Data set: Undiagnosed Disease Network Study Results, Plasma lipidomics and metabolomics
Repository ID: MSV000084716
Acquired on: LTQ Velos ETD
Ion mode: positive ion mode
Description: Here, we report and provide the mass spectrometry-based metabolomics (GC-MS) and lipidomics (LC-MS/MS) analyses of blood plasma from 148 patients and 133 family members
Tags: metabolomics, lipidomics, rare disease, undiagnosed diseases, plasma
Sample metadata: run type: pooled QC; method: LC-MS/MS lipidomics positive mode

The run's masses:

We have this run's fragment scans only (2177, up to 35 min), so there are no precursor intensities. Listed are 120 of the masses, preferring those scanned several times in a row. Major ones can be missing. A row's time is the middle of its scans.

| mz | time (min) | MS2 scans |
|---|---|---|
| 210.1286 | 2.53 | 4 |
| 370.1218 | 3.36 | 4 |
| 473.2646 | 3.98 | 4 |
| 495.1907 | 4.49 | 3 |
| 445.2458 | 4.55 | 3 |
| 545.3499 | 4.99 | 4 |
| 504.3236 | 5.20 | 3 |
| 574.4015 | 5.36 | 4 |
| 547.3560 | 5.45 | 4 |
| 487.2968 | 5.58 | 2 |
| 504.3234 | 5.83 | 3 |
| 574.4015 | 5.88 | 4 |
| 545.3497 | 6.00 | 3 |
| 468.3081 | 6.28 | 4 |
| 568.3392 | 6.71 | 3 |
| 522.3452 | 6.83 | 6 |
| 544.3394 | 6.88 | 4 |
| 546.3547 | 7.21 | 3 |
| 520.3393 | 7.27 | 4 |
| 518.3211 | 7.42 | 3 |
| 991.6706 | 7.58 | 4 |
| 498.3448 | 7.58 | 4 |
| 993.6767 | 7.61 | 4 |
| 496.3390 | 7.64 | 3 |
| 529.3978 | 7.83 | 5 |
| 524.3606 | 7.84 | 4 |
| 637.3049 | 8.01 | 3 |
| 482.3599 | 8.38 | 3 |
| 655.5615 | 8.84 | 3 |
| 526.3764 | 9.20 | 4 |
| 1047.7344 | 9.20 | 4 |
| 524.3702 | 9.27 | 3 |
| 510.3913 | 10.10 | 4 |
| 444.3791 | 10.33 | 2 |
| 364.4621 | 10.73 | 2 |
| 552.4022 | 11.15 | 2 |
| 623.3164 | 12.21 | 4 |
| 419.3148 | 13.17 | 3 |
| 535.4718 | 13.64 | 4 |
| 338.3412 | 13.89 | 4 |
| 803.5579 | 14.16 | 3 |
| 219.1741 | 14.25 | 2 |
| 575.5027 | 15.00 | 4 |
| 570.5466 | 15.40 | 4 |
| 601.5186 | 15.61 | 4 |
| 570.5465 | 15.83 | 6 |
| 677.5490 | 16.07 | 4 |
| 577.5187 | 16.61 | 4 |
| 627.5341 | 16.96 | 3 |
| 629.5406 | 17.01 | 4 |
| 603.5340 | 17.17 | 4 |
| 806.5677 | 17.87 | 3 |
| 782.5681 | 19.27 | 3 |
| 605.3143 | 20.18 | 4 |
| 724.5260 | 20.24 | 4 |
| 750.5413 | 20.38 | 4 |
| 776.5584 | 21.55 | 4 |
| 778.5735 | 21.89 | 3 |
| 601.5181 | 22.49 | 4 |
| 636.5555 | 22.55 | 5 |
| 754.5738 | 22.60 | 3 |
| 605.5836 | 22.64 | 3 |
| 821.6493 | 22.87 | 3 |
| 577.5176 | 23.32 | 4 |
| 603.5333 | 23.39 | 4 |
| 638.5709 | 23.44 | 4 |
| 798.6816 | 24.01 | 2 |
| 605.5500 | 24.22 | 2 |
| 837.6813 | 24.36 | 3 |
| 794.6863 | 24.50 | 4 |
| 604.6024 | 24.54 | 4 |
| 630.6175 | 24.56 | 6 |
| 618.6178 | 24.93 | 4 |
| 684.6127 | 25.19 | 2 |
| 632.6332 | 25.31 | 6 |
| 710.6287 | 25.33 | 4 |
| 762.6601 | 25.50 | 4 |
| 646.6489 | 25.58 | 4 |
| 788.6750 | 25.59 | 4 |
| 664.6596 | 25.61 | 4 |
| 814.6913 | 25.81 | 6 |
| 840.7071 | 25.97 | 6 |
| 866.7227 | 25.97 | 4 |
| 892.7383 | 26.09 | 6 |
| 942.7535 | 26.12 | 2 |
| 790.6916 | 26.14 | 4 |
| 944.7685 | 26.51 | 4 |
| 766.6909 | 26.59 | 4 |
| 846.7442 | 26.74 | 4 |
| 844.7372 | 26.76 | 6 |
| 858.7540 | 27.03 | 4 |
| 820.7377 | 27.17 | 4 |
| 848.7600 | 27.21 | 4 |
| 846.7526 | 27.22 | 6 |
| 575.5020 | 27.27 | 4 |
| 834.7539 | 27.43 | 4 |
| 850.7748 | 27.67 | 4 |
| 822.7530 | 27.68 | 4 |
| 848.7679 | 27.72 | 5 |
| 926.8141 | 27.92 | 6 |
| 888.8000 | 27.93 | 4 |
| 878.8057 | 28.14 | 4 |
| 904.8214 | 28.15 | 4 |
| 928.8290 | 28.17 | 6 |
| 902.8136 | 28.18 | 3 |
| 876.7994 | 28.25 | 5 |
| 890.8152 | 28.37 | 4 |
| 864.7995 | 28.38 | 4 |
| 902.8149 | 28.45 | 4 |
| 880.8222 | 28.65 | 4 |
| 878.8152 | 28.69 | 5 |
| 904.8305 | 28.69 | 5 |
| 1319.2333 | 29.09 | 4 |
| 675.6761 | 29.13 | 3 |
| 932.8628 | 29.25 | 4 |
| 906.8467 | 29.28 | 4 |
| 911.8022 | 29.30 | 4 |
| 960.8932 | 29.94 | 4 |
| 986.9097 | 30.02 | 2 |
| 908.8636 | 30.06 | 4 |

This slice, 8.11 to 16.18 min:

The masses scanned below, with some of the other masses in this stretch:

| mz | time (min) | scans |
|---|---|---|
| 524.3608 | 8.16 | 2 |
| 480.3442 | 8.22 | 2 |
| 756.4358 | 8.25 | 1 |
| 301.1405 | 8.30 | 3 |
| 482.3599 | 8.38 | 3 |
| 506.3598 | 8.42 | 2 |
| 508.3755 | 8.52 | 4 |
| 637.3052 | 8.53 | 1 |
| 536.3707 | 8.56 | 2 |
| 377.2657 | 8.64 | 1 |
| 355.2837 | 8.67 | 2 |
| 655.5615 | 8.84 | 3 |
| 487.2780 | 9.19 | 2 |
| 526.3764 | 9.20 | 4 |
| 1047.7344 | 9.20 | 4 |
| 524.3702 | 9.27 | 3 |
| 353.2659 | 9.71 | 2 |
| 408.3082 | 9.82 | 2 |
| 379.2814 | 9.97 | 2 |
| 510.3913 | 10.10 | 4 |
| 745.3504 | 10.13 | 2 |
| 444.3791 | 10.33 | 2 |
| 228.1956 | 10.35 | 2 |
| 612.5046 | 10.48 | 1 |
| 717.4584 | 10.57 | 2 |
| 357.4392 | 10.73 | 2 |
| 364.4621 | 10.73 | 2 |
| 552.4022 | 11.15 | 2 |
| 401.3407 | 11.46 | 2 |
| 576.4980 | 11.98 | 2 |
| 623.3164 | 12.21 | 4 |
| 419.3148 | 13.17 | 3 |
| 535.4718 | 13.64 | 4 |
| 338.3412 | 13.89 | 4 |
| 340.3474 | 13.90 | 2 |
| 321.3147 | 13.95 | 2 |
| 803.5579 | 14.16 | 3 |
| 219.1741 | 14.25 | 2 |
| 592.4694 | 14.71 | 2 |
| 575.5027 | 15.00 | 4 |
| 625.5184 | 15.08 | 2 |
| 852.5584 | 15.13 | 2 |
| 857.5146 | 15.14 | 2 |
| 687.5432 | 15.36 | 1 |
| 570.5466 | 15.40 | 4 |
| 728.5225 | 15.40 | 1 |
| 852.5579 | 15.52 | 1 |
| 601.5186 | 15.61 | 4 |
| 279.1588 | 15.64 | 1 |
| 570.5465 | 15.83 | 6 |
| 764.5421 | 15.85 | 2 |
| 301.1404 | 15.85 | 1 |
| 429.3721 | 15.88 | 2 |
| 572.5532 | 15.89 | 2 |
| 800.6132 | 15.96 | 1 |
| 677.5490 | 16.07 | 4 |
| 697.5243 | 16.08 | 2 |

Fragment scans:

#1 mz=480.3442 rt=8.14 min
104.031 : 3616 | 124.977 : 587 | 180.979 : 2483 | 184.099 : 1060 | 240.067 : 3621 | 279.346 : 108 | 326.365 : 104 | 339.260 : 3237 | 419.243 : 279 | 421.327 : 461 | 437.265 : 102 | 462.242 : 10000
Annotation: Ion formula probably C24H51NO6P+. This scan alone may not settle the call. Much of the strong signal is not assigned to this ion.

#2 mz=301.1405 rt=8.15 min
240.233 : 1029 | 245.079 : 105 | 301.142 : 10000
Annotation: Composition C16H22NaO4+; not identified further. This ion alone may not settle the call.

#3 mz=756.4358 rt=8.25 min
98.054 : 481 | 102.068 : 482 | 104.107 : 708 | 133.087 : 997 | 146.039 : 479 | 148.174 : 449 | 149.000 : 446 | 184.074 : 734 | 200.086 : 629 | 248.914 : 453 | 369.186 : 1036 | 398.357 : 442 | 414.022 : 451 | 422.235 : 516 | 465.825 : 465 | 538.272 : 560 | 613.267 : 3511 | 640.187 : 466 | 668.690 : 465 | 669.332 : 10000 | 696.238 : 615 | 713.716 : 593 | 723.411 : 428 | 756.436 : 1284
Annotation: Fragments with one fitting formula: 133.087 C6H13O3+, 104.107 C5H14NO+. No formula scored well. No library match.

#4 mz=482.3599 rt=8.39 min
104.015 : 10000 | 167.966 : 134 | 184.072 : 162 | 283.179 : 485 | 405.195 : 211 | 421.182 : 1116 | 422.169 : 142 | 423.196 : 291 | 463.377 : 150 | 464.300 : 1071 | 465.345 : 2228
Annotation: Composition C24H53NO6P+; not identified further. This scan alone may not settle the call. Much of the strong signal is not assigned to this ion.

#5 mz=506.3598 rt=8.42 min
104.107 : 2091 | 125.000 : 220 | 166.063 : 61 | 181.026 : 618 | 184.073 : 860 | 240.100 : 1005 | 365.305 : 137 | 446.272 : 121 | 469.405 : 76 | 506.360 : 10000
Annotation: [M+H]+ of LPC O-18:2, C26H52NO6P. (p = 0.92).
Annotated peaks:
  104.107 C5H14NO+
  125.000 C2H6O4P+
  181.026 C5H10O5P+
  184.073 C5H15NO4P+
  240.100 C8H19NO5P+
  365.305 C23H41O3+
  506.360 precursor

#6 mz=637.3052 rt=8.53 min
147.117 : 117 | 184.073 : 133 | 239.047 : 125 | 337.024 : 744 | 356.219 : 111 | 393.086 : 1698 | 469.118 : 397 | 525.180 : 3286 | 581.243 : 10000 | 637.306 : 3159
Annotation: Mass differences fit C4H8 to 581.243. Formula candidates: C29H49O15+, score 0.85. The first would be C29H48O15 as [M+H]+. Under C29H49O15+: peaks explained: 581.243 C25H41O15+, 525.180 C21H33O15+, 393.086 C11H21O15+. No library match.

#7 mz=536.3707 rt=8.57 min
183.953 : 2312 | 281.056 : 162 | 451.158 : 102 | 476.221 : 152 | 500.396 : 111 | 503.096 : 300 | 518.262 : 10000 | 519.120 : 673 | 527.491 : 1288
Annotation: Ion formula probably C27H55NO7P+. Much of the strong signal is not assigned to this ion.

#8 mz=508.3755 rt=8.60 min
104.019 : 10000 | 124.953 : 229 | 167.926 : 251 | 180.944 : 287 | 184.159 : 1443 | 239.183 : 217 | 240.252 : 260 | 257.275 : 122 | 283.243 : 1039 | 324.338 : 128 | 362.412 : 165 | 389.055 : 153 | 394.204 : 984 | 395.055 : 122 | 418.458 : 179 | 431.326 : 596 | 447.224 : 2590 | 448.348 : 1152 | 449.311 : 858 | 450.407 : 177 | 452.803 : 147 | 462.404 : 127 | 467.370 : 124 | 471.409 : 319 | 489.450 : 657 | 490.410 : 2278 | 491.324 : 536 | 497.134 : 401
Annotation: Ion formula probably C26H55NO6P+. Much of the strong signal is not assigned to this ion.

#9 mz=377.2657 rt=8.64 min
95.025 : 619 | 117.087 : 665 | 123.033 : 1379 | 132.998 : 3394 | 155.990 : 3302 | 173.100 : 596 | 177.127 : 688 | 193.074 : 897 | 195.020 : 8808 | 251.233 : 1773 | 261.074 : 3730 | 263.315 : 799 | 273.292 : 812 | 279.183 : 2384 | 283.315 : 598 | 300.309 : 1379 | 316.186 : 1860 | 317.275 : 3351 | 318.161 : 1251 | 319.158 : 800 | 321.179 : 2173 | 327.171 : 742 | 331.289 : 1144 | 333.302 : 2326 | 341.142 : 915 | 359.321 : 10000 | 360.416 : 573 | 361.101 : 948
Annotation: Composition C21H38NaO4+; not identified further. This ion alone may not settle the call. Much of the strong signal is not assigned to this ion.

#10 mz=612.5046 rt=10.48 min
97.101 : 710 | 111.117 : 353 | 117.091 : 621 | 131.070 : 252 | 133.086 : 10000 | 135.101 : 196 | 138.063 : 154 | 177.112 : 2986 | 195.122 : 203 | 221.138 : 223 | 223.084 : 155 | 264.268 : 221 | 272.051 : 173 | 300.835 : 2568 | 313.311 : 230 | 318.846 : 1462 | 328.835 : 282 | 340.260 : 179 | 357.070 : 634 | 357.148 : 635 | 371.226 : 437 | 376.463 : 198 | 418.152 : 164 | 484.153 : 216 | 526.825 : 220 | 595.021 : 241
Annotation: Likely formula C32H66O9 ([M+NH4]+, ion C32H70NO9+). (p = 0.92). Likely class: Organooxygen compounds.
Structure candidates for C32H66O9 [M+NH4]+, most likely first:
  0.50 CCCCCCCCCCCCCCCCOCCOCCOCCOCCOCCOCCOCCOCCO
  0.50 not listed
Annotated peaks:
  97.101 C7H13+
  117.091 C6H13O2+

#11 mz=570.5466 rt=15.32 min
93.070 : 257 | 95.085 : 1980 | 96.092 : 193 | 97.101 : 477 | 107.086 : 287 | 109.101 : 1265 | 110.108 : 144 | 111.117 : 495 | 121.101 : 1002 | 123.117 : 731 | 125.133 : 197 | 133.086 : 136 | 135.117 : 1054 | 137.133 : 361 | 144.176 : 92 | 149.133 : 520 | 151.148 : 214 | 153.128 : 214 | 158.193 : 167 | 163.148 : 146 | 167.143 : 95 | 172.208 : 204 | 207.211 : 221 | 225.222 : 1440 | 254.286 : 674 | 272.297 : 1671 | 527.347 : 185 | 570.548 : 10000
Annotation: Fragments with one fitting formula: 163.148 C12H19+, 153.128 C10H17O+, 151.148 C11H19+, 149.133 C11H17+, 137.133 C10H17+, 135.117 C10H15+, 133.086 C6H13O3+, 125.133 C9H17+, 123.117 C9H15+, 121.101 C9H13+, 111.117 C8H15+, 109.101 C8H13+, 107.086 C8H11+, 97.101 C7H13+, 95.085 C7H11+, 93.070 C7H9+. No formula scored well. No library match.

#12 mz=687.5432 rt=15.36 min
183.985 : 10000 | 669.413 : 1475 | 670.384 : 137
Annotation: Composition C38H76N2O6P+; not identified further. This scan alone may not settle the call. Much of the strong signal is not assigned to this ion.

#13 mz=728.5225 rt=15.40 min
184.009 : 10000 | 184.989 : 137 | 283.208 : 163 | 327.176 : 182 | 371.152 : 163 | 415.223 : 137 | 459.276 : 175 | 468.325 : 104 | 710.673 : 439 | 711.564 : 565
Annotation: Ion formula probably C40H75NO8P+.

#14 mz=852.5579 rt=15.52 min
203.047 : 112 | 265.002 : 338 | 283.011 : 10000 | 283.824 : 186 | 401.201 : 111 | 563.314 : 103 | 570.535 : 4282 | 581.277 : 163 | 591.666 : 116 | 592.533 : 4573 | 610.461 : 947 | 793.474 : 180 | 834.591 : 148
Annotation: Ion formula probably C43H83NO13P+. This ion alone may not settle the call.

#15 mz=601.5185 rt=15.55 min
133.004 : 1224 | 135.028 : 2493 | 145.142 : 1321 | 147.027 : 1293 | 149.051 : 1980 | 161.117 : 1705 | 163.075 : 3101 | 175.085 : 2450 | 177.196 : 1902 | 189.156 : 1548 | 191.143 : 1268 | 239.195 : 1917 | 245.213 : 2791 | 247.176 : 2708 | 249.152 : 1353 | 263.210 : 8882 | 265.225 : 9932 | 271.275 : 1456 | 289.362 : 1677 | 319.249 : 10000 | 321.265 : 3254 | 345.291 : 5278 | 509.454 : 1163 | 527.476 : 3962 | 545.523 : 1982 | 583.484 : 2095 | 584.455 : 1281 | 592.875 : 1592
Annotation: Ion formula probably C39H69O4+. This scan alone may not settle the call. Much of the strong signal is not assigned to this ion.

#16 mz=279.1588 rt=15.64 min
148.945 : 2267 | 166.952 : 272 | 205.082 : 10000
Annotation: Ion formula probably C16H23O4+. Much of the strong signal is not assigned to this ion.

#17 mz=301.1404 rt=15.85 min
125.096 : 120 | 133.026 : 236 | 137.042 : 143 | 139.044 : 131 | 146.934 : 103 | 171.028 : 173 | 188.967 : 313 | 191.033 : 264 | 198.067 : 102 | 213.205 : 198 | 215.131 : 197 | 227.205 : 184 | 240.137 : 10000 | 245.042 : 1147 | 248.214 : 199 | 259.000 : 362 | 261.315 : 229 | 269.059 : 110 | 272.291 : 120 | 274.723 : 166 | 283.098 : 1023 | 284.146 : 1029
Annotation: Ion formula probably C16H22NaO4+. This scan alone may not settle the call.

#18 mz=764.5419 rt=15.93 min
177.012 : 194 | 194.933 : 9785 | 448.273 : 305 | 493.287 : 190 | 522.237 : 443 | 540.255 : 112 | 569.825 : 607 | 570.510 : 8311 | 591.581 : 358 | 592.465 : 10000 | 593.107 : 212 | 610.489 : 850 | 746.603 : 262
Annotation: Ion formula probably C40H79NO10P+. This scan alone may not settle the call. (p = 0.74).
Annotated peaks:
  194.933 C3O8P+
  570.510 C34H68NO5+

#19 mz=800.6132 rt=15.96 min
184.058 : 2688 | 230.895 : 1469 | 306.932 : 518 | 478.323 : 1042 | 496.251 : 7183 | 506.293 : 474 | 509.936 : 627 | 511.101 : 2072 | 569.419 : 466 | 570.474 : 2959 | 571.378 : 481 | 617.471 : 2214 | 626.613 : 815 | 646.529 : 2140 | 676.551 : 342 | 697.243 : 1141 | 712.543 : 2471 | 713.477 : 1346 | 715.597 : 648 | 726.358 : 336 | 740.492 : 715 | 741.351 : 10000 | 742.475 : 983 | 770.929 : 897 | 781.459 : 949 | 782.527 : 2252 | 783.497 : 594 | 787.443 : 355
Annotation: Ion formula probably C45H87NO8P+. This scan alone may not settle the call. Much of the strong signal is not assigned to this ion.

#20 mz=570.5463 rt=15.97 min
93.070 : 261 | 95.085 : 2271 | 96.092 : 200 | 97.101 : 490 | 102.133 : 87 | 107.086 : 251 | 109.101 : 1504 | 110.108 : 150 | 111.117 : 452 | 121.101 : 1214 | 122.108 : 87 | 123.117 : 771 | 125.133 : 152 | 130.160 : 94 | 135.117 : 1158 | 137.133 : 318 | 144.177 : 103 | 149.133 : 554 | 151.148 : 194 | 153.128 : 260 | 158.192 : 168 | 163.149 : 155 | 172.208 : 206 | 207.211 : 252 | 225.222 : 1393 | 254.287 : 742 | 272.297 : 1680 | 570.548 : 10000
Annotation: Fragments with one fitting formula: 163.149 C12H19+, 153.128 C10H17O+, 151.148 C11H19+, 149.133 C11H17+, 137.133 C10H17+, 135.117 C10H15+, 125.133 C9H17+, 123.117 C9H15+, 121.101 C9H13+, 111.117 C8H15+, 109.101 C8H13+, 107.086 C8H11+, 97.101 C7H13+, 95.085 C7H11+, 93.070 C7H9+. No formula scored well. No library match.

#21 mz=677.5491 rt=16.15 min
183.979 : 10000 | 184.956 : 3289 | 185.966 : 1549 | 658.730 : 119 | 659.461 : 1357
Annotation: Reads as inorganic or metal-containing ion. This scan alone may not settle the call. (p = 0.78)

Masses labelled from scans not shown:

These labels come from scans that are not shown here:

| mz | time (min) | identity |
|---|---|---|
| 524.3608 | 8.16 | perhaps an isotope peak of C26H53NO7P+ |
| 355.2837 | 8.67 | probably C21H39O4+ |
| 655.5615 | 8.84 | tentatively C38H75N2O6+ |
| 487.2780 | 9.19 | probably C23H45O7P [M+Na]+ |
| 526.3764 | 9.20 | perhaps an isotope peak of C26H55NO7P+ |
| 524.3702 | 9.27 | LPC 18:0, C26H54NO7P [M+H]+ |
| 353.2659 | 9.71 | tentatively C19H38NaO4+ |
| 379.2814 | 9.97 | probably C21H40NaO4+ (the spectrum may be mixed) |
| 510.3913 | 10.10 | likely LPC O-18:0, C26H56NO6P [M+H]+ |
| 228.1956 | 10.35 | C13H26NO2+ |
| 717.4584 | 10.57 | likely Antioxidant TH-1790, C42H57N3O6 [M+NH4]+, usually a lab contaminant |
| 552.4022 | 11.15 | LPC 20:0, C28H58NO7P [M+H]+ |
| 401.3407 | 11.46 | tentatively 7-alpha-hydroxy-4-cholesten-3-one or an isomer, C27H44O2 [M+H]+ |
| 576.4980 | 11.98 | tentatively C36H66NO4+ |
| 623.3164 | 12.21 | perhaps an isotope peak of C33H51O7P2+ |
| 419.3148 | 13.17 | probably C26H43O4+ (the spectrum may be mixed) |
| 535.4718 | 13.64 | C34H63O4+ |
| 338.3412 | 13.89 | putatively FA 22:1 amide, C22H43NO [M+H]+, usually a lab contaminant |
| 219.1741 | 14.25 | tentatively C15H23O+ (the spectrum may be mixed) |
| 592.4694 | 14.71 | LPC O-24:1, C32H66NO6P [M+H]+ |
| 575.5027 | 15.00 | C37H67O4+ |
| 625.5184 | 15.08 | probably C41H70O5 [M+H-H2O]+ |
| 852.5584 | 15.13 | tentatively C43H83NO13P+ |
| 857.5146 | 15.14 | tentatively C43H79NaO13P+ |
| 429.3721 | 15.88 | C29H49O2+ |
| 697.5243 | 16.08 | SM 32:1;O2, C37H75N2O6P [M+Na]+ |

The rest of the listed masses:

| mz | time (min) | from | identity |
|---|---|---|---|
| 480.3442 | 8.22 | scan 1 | tentatively C24H51NO6P+ (the spectrum may be mixed) |
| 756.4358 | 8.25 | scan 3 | no label |
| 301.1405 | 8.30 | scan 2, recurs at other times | probably C16H22NaO4+ (perhaps background, or a peak's tail) |
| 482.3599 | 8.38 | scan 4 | probably C24H53NO6P+ (the spectrum may be mixed) |
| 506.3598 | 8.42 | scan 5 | LPC O-18:2, C26H52NO6P [M+H]+ |
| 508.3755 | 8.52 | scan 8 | tentatively C26H55NO6P+ (the spectrum may be mixed) |
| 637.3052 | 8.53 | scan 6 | no label |
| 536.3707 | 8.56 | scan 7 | tentatively C27H55NO7P+ (the spectrum may be mixed) |
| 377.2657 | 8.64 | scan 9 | probably C21H38NaO4+ (the spectrum may be mixed) |
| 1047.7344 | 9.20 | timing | probably [2M+H]+ of the molecule that gives 524.3702 (LPC 18:0) |
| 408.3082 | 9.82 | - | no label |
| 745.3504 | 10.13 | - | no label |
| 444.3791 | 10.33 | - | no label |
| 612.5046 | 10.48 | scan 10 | probably C32H66O9 [M+NH4]+ |
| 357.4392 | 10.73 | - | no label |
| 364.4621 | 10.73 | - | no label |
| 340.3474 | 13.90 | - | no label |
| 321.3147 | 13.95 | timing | probably [M+H-NH3]+ of the molecule that gives 338.3412 (putatively FA 22:1 amide), usually a lab contaminant |
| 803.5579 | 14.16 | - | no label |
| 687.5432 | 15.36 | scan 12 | probably C38H76N2O6P+ (the spectrum may be mixed) |
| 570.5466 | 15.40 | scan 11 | no label |
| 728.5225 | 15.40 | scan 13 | tentatively C40H75NO8P+ |
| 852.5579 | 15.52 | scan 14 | tentatively C43H83NO13P+ |
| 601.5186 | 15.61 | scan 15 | tentatively C39H69O4+ (the spectrum may be mixed) |
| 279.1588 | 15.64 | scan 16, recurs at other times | tentatively C16H23O4+ (the spectrum may be mixed) (perhaps background, or a peak's tail) |
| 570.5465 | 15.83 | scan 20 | no label |
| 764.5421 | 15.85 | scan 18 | tentatively C40H79NO10P+ |
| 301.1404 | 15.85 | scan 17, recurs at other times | tentatively C16H22NaO4+ (perhaps background, or a peak's tail) |
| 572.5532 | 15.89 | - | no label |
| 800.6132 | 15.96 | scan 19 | tentatively C45H87NO8P+ (the spectrum may be mixed) |
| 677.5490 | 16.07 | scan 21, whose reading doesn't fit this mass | no label |

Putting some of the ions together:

- At 9.27 min, 2 masses probably come from one molecule, LPC 18:0 (C26H54NO7P): 524.3702 [M+H]+ and 1047.7344 [2M+H]+.
- At 13.89 min, 2 masses probably come from one molecule, putatively FA 22:1 amide (C22H43NO), usually a lab contaminant: 338.3412 [M+H]+ and 321.3147 [M+H-NH3]+.